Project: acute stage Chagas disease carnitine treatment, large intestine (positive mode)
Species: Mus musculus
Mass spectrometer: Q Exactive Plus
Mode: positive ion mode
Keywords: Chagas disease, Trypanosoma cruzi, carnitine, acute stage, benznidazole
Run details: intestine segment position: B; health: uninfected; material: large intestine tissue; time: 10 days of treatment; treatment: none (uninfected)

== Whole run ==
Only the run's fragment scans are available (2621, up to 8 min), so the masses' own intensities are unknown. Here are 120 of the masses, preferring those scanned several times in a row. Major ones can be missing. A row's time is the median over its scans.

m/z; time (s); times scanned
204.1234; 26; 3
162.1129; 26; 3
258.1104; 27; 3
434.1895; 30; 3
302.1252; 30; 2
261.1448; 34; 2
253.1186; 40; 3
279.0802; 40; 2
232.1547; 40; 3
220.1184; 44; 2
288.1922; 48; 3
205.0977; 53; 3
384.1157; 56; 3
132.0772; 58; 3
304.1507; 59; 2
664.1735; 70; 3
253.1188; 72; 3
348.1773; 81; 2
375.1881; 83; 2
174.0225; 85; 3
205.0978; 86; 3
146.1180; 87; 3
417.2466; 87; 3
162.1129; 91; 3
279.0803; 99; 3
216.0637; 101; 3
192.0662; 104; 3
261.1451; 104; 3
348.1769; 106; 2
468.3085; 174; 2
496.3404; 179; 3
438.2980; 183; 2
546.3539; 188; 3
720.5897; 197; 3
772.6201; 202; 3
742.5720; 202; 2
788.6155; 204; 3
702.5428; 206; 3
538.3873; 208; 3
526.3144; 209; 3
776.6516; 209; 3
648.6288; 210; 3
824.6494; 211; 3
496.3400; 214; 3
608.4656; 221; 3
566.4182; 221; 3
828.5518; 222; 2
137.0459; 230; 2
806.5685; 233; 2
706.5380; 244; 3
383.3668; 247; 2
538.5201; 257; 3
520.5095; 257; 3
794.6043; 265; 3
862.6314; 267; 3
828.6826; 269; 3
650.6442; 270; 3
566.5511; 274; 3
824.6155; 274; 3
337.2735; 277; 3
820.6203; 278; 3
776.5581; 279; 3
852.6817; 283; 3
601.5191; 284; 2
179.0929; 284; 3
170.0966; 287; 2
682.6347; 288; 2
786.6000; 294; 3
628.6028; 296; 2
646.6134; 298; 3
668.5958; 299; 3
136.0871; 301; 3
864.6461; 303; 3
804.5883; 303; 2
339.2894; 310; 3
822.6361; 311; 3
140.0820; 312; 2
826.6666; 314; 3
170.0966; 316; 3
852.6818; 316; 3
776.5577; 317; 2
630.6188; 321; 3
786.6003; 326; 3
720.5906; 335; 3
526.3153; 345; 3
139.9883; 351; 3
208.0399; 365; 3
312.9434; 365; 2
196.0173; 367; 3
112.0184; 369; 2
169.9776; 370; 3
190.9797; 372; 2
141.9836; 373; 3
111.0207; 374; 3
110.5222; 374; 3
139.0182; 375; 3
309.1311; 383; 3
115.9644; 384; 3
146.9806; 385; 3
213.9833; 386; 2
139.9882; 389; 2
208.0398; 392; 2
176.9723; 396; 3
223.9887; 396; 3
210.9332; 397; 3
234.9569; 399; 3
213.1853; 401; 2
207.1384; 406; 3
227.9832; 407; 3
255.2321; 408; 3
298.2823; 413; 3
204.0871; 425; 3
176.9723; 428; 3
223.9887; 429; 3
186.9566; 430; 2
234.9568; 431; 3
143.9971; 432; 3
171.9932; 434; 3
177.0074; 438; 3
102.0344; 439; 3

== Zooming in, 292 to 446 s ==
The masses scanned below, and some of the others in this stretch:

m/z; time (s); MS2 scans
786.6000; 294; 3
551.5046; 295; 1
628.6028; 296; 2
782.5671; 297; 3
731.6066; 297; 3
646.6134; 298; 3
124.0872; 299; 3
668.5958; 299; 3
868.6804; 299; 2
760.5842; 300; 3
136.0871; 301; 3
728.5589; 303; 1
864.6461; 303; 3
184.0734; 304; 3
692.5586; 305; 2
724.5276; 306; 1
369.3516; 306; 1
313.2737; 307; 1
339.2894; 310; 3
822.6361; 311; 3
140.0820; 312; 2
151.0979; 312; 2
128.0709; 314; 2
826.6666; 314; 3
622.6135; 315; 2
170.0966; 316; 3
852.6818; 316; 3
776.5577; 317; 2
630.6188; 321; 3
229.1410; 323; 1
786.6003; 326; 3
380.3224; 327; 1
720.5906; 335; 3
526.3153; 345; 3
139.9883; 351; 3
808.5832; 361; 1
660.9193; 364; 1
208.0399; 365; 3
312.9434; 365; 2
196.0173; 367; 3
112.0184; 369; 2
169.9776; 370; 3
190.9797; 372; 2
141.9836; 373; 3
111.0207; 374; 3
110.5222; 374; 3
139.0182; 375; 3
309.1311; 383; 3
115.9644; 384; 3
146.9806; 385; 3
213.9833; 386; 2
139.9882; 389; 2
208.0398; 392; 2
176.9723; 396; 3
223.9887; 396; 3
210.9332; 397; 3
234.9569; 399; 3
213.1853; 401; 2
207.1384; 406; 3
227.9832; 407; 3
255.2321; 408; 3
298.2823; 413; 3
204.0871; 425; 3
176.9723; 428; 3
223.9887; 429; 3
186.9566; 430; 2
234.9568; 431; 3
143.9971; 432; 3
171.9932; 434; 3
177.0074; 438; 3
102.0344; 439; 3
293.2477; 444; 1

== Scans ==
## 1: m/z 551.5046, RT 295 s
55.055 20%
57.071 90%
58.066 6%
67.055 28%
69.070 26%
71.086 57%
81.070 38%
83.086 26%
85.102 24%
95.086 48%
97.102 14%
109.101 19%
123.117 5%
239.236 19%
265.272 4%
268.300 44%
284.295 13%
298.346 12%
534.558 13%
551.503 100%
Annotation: Best ion formula, uncertain: C35H67O4+.
Peak formulas, by exact mass:
  551.503: C35H67O4+ (precursor)
  123.117: C9H15+
  109.101: C8H13+
  97.102: C7H13+
  95.086: C7H11+
  85.102: C6H13+
  83.086: C6H11+
  81.070: C6H9+
  71.086: C5H11+
  69.070: C5H9+
  67.055: C5H7+
  57.071: C4H9+
  55.055: C4H7+

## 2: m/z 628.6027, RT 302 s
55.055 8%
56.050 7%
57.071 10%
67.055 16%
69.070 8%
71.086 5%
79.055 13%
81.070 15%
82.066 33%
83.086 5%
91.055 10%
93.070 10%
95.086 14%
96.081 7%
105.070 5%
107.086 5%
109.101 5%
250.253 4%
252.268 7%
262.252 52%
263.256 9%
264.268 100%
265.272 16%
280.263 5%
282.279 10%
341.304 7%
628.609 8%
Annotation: Fragments are those of a ceramide. Mass fits Cer 42:3;O2, C42H79NO3, as [M+H-H2O]+.
Peak formulas, by exact mass:
  628.609: C42H78NO2+ (precursor)
  282.279: C18H36NO+
  280.263: C18H34NO+
  264.268: C18H34N+
  262.252: C18H32N+
  252.268: C17H34N+
  250.253: C17H32N+
  109.101: C8H13+
  107.086: C8H11+
  105.070: C8H9+
  96.081: C6H10N+
  95.086: C7H11+
  93.070: C7H9+
  91.055: C7H7+
  83.086: C6H11+
  82.066: C5H8N+
  81.070: C6H9+
  79.055: C6H7+
  71.086: C5H11+
  69.070: C5H9+
  67.055: C5H7+
  57.071: C4H9+
  56.050: C3H6N+
  55.055: C4H7+

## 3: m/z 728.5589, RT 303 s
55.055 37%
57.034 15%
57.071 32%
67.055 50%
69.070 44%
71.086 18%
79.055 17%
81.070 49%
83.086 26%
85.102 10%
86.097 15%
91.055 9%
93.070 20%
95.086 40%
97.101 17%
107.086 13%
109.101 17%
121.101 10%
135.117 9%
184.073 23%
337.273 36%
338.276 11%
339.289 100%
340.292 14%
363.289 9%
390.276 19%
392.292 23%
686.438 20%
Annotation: Composition C41H79NO7P+; not identified further. Likely class: Glycerophospholipids.
Peak formulas, by exact mass:
  392.292: C20H43NO4P+
  390.276: C20H41NO4P+
  363.289: C23H39O3+
  339.289: C21H39O3+
  337.273: C21H37O3+
  184.073: C5H15NO4P+
  135.117: C10H15+
  121.101: C9H13+
  109.101: C8H13+
  107.086: C8H11+
  97.101: C7H13+
  95.086: C7H11+
  93.070: C7H9+
  91.055: C7H7+
  86.097: C5H12N+
  85.102: C6H13+
  83.086: C6H11+
  81.070: C6H9+
  79.055: C6H7+
  71.086: C5H11+
  69.070: C5H9+
  67.055: C5H7+
  57.071: C4H9+
  57.034: C3H5O+
  55.055: C4H7+

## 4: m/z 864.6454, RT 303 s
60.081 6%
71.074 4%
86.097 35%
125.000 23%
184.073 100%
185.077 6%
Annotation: Ion C50H91NO8P+, likely [M+H]+ of C50H90NO8P; structure open. Likely class: Glycerophospholipids.
Peak formulas, by exact mass:
  184.073: C5H15NO4P+
  125.000: C2H6O4P+
  86.097: C5H12N+
  60.081: C3H10N+

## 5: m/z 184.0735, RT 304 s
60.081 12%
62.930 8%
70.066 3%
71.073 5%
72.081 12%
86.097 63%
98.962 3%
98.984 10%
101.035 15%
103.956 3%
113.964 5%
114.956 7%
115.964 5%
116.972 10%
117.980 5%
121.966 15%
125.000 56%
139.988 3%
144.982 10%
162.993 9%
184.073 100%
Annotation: Composition C5H15NO4P+; not identified further. Possibly formed in the source.
Peak formulas, by exact mass:
  184.073: C5H15NO4P+ (precursor)
  125.000: C2H6O4P+ (loss of C3H9N)
  98.984: H4O4P+ (loss of C5H11N)
  86.097: C5H12N+ (loss of H3PO4)
  72.081: C4H10N+
  70.066: C4H8N+
  60.081: C3H10N+

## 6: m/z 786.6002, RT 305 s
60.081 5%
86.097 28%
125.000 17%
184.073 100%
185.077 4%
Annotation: Level 3: PC 36:2 | C44H84NO8P | [M+H]+.
Peak formulas, by exact mass:
  184.073: C5H15NO4P+
  125.000: C2H6O4P+
  86.097: C5H12N+
  60.081: C3H10N+

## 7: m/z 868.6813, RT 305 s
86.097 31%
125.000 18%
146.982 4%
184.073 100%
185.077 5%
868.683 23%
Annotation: Ion C50H95NO8P+, likely [M+H]+ of C50H94NO8P; structure open. Likely class: Glycerophospholipids.
Peak formulas, by exact mass:
  868.683: C50H95NO8P+ (precursor)
  184.073: C5H15NO4P+
  125.000: C2H6O4P+
  86.097: C5H12N+

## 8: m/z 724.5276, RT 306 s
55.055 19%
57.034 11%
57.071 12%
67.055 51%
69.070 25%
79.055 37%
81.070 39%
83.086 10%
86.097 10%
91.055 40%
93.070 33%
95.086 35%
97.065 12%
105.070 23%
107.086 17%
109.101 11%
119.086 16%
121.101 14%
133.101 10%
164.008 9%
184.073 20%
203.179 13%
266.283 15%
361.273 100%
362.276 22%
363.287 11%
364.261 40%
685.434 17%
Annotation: Composition C41H75NO7P+; not identified further. Likely class: Glycerophospholipids.
Peak formulas, by exact mass:
  364.261: C18H39NO4P+
  361.273: C23H37O3+
  203.179: C15H23+
  184.073: C5H15NO4P+
  133.101: C10H13+
  121.101: C9H13+
  119.086: C9H11+
  109.101: C8H13+
  107.086: C8H11+
  105.070: C8H9+
  97.065: C6H9O+
  95.086: C7H11+
  93.070: C7H9+
  91.055: C7H7+
  86.097: C5H12N+
  83.086: C6H11+
  81.070: C6H9+
  79.055: C6H7+
  69.070: C5H9+
  67.055: C5H7+
  57.071: C4H9+
  57.034: C3H5O+
  55.055: C4H7+

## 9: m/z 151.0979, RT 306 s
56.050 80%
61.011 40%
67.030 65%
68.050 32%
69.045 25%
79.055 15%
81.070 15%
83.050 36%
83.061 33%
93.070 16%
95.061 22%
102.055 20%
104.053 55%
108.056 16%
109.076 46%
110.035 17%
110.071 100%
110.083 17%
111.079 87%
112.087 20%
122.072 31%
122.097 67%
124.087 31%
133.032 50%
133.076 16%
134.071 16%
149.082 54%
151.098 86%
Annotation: Composition C7H11N4+; not identified further.
Peak formulas, by exact mass:
  151.098: C7H11N4+ (precursor)
  134.071: C7H8N3+ (loss of NH3)
  124.087: C6H10N3+ (loss of HCN)
  122.072: C6H8N3+ (loss of CH3N)
  112.087: C5H10N3+ (loss of C2HN)
  110.071: C5H8N3+ (loss of C2H3N)
  109.076: C6H9N2+ (loss of CH2N2)
  108.056: C5H6N3+ (loss of C2H5N)
  95.061: C5H7N2+ (loss of C2H4N2)
  83.061: C4H7N2+ (loss of C3H4N2)
  69.045: C3H5N2+ (loss of C4H6N2)
  68.050: C4H6N+ (loss of C3H5N3)
  67.030: C3H3N2+ (loss of C4H8N2)
  56.050: C3H6N+ (loss of C4H5N3)

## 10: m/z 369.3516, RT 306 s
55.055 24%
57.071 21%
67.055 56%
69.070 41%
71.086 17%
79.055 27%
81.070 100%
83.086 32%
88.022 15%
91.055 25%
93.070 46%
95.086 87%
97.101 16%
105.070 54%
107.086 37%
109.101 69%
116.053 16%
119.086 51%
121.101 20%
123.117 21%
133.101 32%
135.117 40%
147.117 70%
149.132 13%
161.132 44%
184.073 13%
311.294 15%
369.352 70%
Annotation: Composition C27H45+; not identified further. Likely class: Steroids and steroid derivatives.
Peak formulas, by exact mass:
  369.352: C27H45+ (precursor)
  161.132: C12H17+
  149.132: C11H17+
  147.117: C11H15+
  135.117: C10H15+
  133.101: C10H13+
  123.117: C9H15+
  121.101: C9H13+
  119.086: C9H11+
  109.101: C8H13+
  107.086: C8H11+
  105.070: C8H9+
  97.101: C7H13+
  95.086: C7H11+
  93.070: C7H9+
  91.055: C7H7+
  83.086: C6H11+
  81.070: C6H9+
  79.055: C6H7+
  71.086: C5H11+
  69.070: C5H9+
  67.055: C5H7+
  57.071: C4H9+
  55.055: C4H7+

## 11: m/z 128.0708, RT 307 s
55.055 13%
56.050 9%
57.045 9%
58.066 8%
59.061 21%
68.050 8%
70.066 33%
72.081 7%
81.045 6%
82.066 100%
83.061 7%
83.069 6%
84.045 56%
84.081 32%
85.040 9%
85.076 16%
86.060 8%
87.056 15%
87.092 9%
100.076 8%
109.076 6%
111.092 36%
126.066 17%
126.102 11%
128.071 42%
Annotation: Composition C6H10NO2+; not identified further.
Peak formulas, by exact mass:
  128.071: C6H10NO2+ (precursor)
  100.076: C5H10NO+ (loss of CO)
  86.060: C4H8NO+ (loss of C2H2O)
  84.081: C5H10N+ (loss of CO2)
  84.045: C4H6NO+ (loss of C2H4O)
  82.066: C5H8N+ (loss of CH2O2)
  72.081: C4H10N+ (loss of C2O2)
  70.066: C4H8N+ (loss of C2H2O2)
  68.050: C4H6N+ (loss of C2H4O2)
  58.066: C3H8N+ (loss of C3H2O2)
  56.050: C3H6N+ (loss of C3H4O2)
  55.055: C4H7+ (loss of C2H3NO2)

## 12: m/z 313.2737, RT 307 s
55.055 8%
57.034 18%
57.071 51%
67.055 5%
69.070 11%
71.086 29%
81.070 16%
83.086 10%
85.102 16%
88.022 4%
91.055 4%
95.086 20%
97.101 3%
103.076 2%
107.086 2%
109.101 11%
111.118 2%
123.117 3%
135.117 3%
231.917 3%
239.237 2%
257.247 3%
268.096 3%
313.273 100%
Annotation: Composition C19H37O3+; not identified further. Likely class: Glycerolipids.
Peak formulas, by exact mass:
  313.273: C19H37O3+ (precursor)
  257.247: C16H33O2+ (loss of C3H4O)
  239.237: C16H31O+ (loss of C3H6O2)
  135.117: C10H15+
  123.117: C9H15+
  111.118: C8H15+
  109.101: C8H13+
  107.086: C8H11+
  103.076: C5H11O2+
  97.101: C7H13+
  95.086: C7H11+
  91.055: C7H7+
  85.102: C6H13+
  83.086: C6H11+
  81.070: C6H9+
  71.086: C5H11+
  69.070: C5H9+
  67.055: C5H7+
  57.071: C4H9+
  57.034: C3H5O+
  55.055: C4H7+

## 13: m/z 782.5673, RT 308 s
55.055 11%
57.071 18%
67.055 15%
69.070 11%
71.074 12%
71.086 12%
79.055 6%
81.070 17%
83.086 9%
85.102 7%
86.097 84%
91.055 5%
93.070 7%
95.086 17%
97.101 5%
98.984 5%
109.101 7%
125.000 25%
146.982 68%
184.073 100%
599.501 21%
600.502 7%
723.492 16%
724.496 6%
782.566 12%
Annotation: Composition C42H82NNaO8P+; not identified further. Likely class: Glycerophospholipids.
Peak formulas, by exact mass:
  782.566: C42H82NNaO8P+ (precursor)
  723.492: C39H73NaO8P+ (loss of C3H9N)
  599.501: C37H68NaO4+
  146.982: C2H5NaO4P+
  109.101: C8H13+
  97.101: C7H13+
  95.086: C7H11+
  93.070: C7H9+
  91.055: C7H7+
  86.097: C5H12N+
  85.102: C6H13+
  83.086: C6H11+
  81.070: C6H9+
  79.055: C6H7+
  71.086: C5H11+
  69.070: C5H9+
  67.055: C5H7+
  57.071: C4H9+
  55.055: C4H7+

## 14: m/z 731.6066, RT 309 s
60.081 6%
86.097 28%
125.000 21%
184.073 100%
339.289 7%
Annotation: Level 3: SM 36:1;O2 | C41H83N2O6P | [M+H]+.
Peak formulas, by exact mass:
  339.289: C21H39O3+
  184.073: C5H15NO4P+
  125.000: C2H6O4P+
  86.097: C5H12N+
  60.081: C3H10N+

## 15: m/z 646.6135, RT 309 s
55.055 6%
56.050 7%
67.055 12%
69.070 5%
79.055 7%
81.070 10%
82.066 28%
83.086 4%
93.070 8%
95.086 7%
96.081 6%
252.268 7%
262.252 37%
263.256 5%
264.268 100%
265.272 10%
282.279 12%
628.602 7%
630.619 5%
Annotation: Appears at about the same time as scan 2, and together they fit one molecule, C42H79NO3, as [M+H-H2O]+ there and [M+H]+ here. Lipid: Cer 42:3;O2 (C42H79NO3, [M+H]+).
Peak formulas, by exact mass:
  628.602: C42H78NO2+ (loss of H2O)
  282.279: C18H36NO+
  264.268: C18H34N+
  262.252: C18H32N+
  252.268: C17H34N+
  96.081: C6H10N+
  95.086: C7H11+
  93.070: C7H9+
  83.086: C6H11+
  82.066: C5H8N+
  81.070: C6H9+
  79.055: C6H7+
  69.070: C5H9+
  67.055: C5H7+
  56.050: C3H6N+
  55.055: C4H7+

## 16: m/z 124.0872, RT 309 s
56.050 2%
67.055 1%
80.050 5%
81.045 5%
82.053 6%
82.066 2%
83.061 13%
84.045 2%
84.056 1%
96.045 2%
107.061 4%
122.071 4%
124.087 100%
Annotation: Composition C6H10N3+; not identified further. Likely class: Diazines.
Peak formulas, by exact mass:
  124.087: C6H10N3+ (precursor)
  107.061: C6H7N2+ (loss of NH3)
  84.056: C3H6N3+ (loss of C3H4)
  83.061: C4H7N2+ (loss of C2H3N)
  82.066: C5H8N+ (loss of CH2N2)
  81.045: C4H5N2+ (loss of C2H5N)
  80.050: C5H6N+ (loss of CH4N2)
  67.055: C5H7+ (loss of CH3N3)
  56.050: C3H6N+ (loss of C3H4N2)

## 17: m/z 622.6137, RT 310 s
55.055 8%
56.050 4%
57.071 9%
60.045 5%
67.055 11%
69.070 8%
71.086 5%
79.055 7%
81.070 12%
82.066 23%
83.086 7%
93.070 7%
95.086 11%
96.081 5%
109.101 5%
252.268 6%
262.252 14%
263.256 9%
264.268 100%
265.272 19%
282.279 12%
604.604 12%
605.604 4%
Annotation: ceramide; Cer 18:1;O2/22:0; C40H79NO3; [M+H]+.
Peak formulas, by exact mass:
  604.604: C40H78NO2+ (loss of H2O)
  282.279: C18H36NO+
  264.268: C18H34N+
  262.252: C18H32N+
  252.268: C17H34N+
  109.101: C8H13+
  96.081: C6H10N+
  95.086: C7H11+
  93.070: C7H9+
  83.086: C6H11+
  82.066: C5H8N+
  81.070: C6H9+
  79.055: C6H7+
  71.086: C5H11+
  69.070: C5H9+
  67.055: C5H7+
  60.045: C2H6NO+
  57.071: C4H9+
  56.050: C3H6N+
  55.055: C4H7+

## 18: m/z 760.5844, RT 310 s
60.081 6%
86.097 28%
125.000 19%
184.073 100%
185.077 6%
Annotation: phosphatidylcholine; PC 34:1; C42H82NO8P; [M+H]+. Sum composition; the individual chains are not resolved.
Peak formulas, by exact mass:
  184.073: C5H15NO4P+
  125.000: C2H6O4P+
  86.097: C5H12N+
  60.081: C3H10N+

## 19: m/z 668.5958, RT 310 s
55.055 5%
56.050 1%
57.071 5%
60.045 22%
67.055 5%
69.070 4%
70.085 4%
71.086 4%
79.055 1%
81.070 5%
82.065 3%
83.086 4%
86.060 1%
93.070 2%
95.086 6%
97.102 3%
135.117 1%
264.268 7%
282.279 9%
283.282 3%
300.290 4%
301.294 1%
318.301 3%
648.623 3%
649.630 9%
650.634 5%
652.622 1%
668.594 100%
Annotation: Lipid Cer 42:3;O2 (C42H79NO3, [M+Na]+); chains and positions are not fixed. Another ion of the same compound would help confirm this.
Peak formulas, by exact mass:
  668.594: C42H79NNaO3+ (precursor)
  318.301: C18H40NO3+
  300.290: C18H38NO2+
  282.279: C18H36NO+
  264.268: C18H34N+
  135.117: C10H15+
  97.102: C7H13+
  95.086: C7H11+
  93.070: C7H9+
  86.060: C4H8NO+
  83.086: C6H11+
  82.065: C5H8N+
  81.070: C6H9+
  79.055: C6H7+
  71.086: C5H11+
  69.070: C5H9+
  67.055: C5H7+
  60.045: C2H6NO+
  57.071: C4H9+
  56.050: C3H6N+
  55.055: C4H7+

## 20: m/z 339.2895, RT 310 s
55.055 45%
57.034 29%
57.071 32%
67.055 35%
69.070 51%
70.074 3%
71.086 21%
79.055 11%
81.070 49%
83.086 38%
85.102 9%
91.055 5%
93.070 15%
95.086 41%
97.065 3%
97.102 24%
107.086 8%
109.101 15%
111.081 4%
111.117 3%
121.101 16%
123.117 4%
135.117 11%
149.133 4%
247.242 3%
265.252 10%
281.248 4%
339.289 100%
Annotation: Composition C21H39O3+; not identified further. Likely class: Glycerolipids. Possibly formed in the source.
Peak formulas, by exact mass:
  339.289: C21H39O3+ (precursor)
  281.248: C18H33O2+ (loss of C3H6O)
  265.252: C18H33O+ (loss of C3H6O2)
  247.242: C18H31+ (loss of C3H8O3)
  149.133: C11H17+
  135.117: C10H15+
  123.117: C9H15+
  121.101: C9H13+
  111.117: C8H15+
  111.081: C7H11O+
  109.101: C8H13+
  107.086: C8H11+
  97.102: C7H13+
  97.065: C6H9O+
  95.086: C7H11+
  93.070: C7H9+
  91.055: C7H7+
  85.102: C6H13+
  83.086: C6H11+
  81.070: C6H9+
  79.055: C6H7+
  71.086: C5H11+
  69.070: C5H9+
  67.055: C5H7+
  57.071: C4H9+
  57.034: C3H5O+
  55.055: C4H7+

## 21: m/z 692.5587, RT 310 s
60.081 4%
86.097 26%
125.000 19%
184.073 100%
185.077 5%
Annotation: Lipid: PC O-30:0 (C38H78NO7P, [M+H]+).
Peak formulas, by exact mass:
  184.073: C5H15NO4P+
  125.000: C2H6O4P+
  86.097: C5H12N+
  60.081: C3H10N+

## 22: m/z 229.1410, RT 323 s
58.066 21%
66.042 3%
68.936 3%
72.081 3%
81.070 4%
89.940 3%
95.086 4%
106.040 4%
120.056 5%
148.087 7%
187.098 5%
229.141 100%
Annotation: Low-mass fragments fit 148.087 C8H10N3+, 120.056 C6H6N3+, 72.081 C4H10N+. Candidate ion formulas, none certain: C8H17N6O2+ 0.26.

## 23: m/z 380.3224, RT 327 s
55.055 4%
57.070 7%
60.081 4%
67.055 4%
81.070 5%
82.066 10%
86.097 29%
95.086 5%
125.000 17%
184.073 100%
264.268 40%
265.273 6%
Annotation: Low-mass fragments fit 95.086 C7H11+, 86.097 C5H12N+, 82.066 C5H8N+, 57.070 C4H9+.

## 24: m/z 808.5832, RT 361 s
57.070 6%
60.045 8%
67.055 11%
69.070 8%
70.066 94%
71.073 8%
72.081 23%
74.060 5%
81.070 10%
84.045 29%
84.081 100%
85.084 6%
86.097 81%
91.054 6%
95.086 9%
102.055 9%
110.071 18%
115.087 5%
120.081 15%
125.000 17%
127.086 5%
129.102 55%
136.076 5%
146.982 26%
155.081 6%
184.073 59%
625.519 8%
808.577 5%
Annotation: Low-mass fragments fit 120.081 C8H10N+, 115.087 C5H11N2O+, 110.071 C5H8N3+, 102.055 C4H8NO2+, 95.086 C7H11+, 91.054 C7H7+, 86.097 C5H12N+, 84.081 C5H10N+, 84.045 C4H6NO+, 81.070 C6H9+, 72.081 C4H10N+, 70.066 C4H8N+, 69.070 C5H9+, 67.055 C5H7+, 60.045 C2H6NO+, 57.070 C4H9+.

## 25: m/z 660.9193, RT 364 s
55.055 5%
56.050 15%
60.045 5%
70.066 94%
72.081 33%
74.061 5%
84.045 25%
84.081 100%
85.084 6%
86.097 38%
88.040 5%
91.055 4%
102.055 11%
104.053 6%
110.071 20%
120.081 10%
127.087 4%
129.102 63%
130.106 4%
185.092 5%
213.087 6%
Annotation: Low-mass fragments fit 120.081 C8H10N+, 110.071 C5H8N3+, 102.055 C4H8NO2+, 86.097 C5H12N+, 84.081 C5H10N+, 84.045 C4H6NO+, 72.081 C4H10N+, 70.066 C4H8N+, 56.050 C3H6N+.

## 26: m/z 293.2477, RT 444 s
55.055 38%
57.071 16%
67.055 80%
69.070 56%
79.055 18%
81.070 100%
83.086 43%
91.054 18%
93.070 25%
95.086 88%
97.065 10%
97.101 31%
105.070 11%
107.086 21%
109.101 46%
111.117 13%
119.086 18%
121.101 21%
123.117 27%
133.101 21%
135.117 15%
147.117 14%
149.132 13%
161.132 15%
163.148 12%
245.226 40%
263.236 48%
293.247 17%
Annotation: Composition C19H33O2+; not identified further.
Ranked candidates:
  CCCCCCC(O)CC=CCCCCCCCC(=O)OCO as [M+H-2H2O]+ (in silico) 0.11
  methyl (Z)-12-hydroxyoctadec-9-eneperoxoate, CCCCCCC(O)CC=CCCCCCCCC(=O)OOC as [M+H-2H2O]+ 0.06
  hydroxymethyl (9Z,12Z)-octadeca-9,12-dienoate, CCCCCC=CCC=CCCCCCCCC(=O)OCO as [M+H-H2O]+ 0.04
  11-hydroxy-11-(2-pentylcyclopropyl)undec-9-enoic acid, CCCCCC1CC1C(O)C=CCCCCCCCC(=O)O as [M+H-H2O]+ 0.03
  not listed 0.76
Peak formulas, by exact mass:
  293.247: C19H33O2+ (precursor)
  263.236: C18H31O+ (loss of CH2O)
  245.226: C18H29+ (loss of CH4O2)
  163.148: C12H19+
  161.132: C12H17+
  149.132: C11H17+
  147.117: C11H15+
  135.117: C10H15+
  133.101: C10H13+
  123.117: C9H15+
  121.101: C9H13+
  119.086: C9H11+
  111.117: C8H15+
  109.101: C8H13+
  107.086: C8H11+
  105.070: C8H9+
  97.101: C7H13+
  97.065: C6H9O+
  95.086: C7H11+
  93.070: C7H9+
  91.054: C7H7+
  83.086: C6H11+
  81.070: C6H9+
  79.055: C6H7+
  69.070: C5H9+
  67.055: C5H7+
  57.071: C4H9+
  55.055: C4H7+

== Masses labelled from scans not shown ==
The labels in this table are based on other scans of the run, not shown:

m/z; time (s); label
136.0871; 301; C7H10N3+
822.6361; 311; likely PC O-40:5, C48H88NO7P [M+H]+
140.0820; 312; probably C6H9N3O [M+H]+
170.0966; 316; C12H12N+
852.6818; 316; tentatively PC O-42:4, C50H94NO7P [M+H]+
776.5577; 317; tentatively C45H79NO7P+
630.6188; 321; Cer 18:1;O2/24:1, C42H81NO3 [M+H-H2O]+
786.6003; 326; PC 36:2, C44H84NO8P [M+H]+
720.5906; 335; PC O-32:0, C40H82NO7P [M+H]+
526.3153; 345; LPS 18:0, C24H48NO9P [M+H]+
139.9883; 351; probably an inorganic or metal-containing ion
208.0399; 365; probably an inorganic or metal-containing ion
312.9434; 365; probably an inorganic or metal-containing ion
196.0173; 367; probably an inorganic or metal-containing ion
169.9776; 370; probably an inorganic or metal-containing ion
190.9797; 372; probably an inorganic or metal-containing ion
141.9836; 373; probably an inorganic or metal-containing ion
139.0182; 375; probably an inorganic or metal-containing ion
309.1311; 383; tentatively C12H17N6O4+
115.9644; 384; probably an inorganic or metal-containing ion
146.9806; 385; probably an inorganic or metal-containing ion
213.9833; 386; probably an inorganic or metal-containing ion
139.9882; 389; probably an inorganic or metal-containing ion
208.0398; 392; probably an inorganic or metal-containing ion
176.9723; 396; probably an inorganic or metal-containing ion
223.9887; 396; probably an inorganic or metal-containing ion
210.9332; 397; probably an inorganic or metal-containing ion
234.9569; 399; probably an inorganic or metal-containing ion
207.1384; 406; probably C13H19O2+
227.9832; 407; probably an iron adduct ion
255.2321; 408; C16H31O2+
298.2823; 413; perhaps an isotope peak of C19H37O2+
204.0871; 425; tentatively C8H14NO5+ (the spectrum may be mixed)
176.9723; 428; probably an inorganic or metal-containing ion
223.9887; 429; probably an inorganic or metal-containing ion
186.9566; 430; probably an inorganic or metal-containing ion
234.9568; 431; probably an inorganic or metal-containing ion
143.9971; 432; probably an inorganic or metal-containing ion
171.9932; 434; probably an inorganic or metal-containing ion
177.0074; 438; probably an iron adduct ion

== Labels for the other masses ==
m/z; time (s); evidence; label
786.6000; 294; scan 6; PC 36:2, C44H84NO8P [M+H]+
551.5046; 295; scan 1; tentatively C35H67O4+
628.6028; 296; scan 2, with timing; probably [M+H-H2O]+ of the molecule that gives 646.6134 (Cer 42:3;O2)
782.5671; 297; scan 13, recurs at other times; C42H82NNaO8P+ (perhaps background, or a peak's tail)
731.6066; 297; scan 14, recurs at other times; SM 36:1;O2, C41H83N2O6P [M+H]+ (perhaps background, or a peak's tail)
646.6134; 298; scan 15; Cer 42:3;O2, C42H79NO3 [M+H]+
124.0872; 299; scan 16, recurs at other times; C6H10N3+ (perhaps background, or a peak's tail)
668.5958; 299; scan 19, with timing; probably [M+Na]+ of the molecule that gives 646.6134 (Cer 42:3;O2)
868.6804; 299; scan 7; probably C50H94NO8P [M+H]+
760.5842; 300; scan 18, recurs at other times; PC 34:1, C42H82NO8P [M+H]+ (perhaps background, or a peak's tail)
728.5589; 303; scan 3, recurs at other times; C41H79NO7P+ (perhaps background, or a peak's tail)
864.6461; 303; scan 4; probably C50H90NO8P [M+H]+
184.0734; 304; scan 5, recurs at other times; C5H15NO4P+ (perhaps background, or a peak's tail)
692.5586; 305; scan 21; PC O-30:0, C38H78NO7P [M+H]+
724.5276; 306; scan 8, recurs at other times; C41H75NO7P+ (perhaps background, or a peak's tail)
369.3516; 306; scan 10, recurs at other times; C27H45+ (perhaps background, or a peak's tail)
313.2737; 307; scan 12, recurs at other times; C19H37O3+ (perhaps background, or a peak's tail)
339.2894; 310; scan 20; C21H39O3+
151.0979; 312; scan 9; C7H11N4+
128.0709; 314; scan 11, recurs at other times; C6H10NO2+ (perhaps background, or a peak's tail)
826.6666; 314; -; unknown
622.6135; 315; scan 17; Cer 18:1;O2/22:0, C40H79NO3 [M+H]+
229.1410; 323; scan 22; unknown
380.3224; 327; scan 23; unknown
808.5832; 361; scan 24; unknown
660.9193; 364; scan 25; unknown
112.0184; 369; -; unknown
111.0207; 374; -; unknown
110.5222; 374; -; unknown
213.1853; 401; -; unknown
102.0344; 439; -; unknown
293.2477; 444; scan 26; C19H33O2+

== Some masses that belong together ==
- At 298 s, 3 masses probably come from one molecule, Cer 42:3;O2 (C42H79NO3): 646.6134 [M+H]+, 668.5958 [M+Na]+ and 628.6028 [M+H-H2O]+.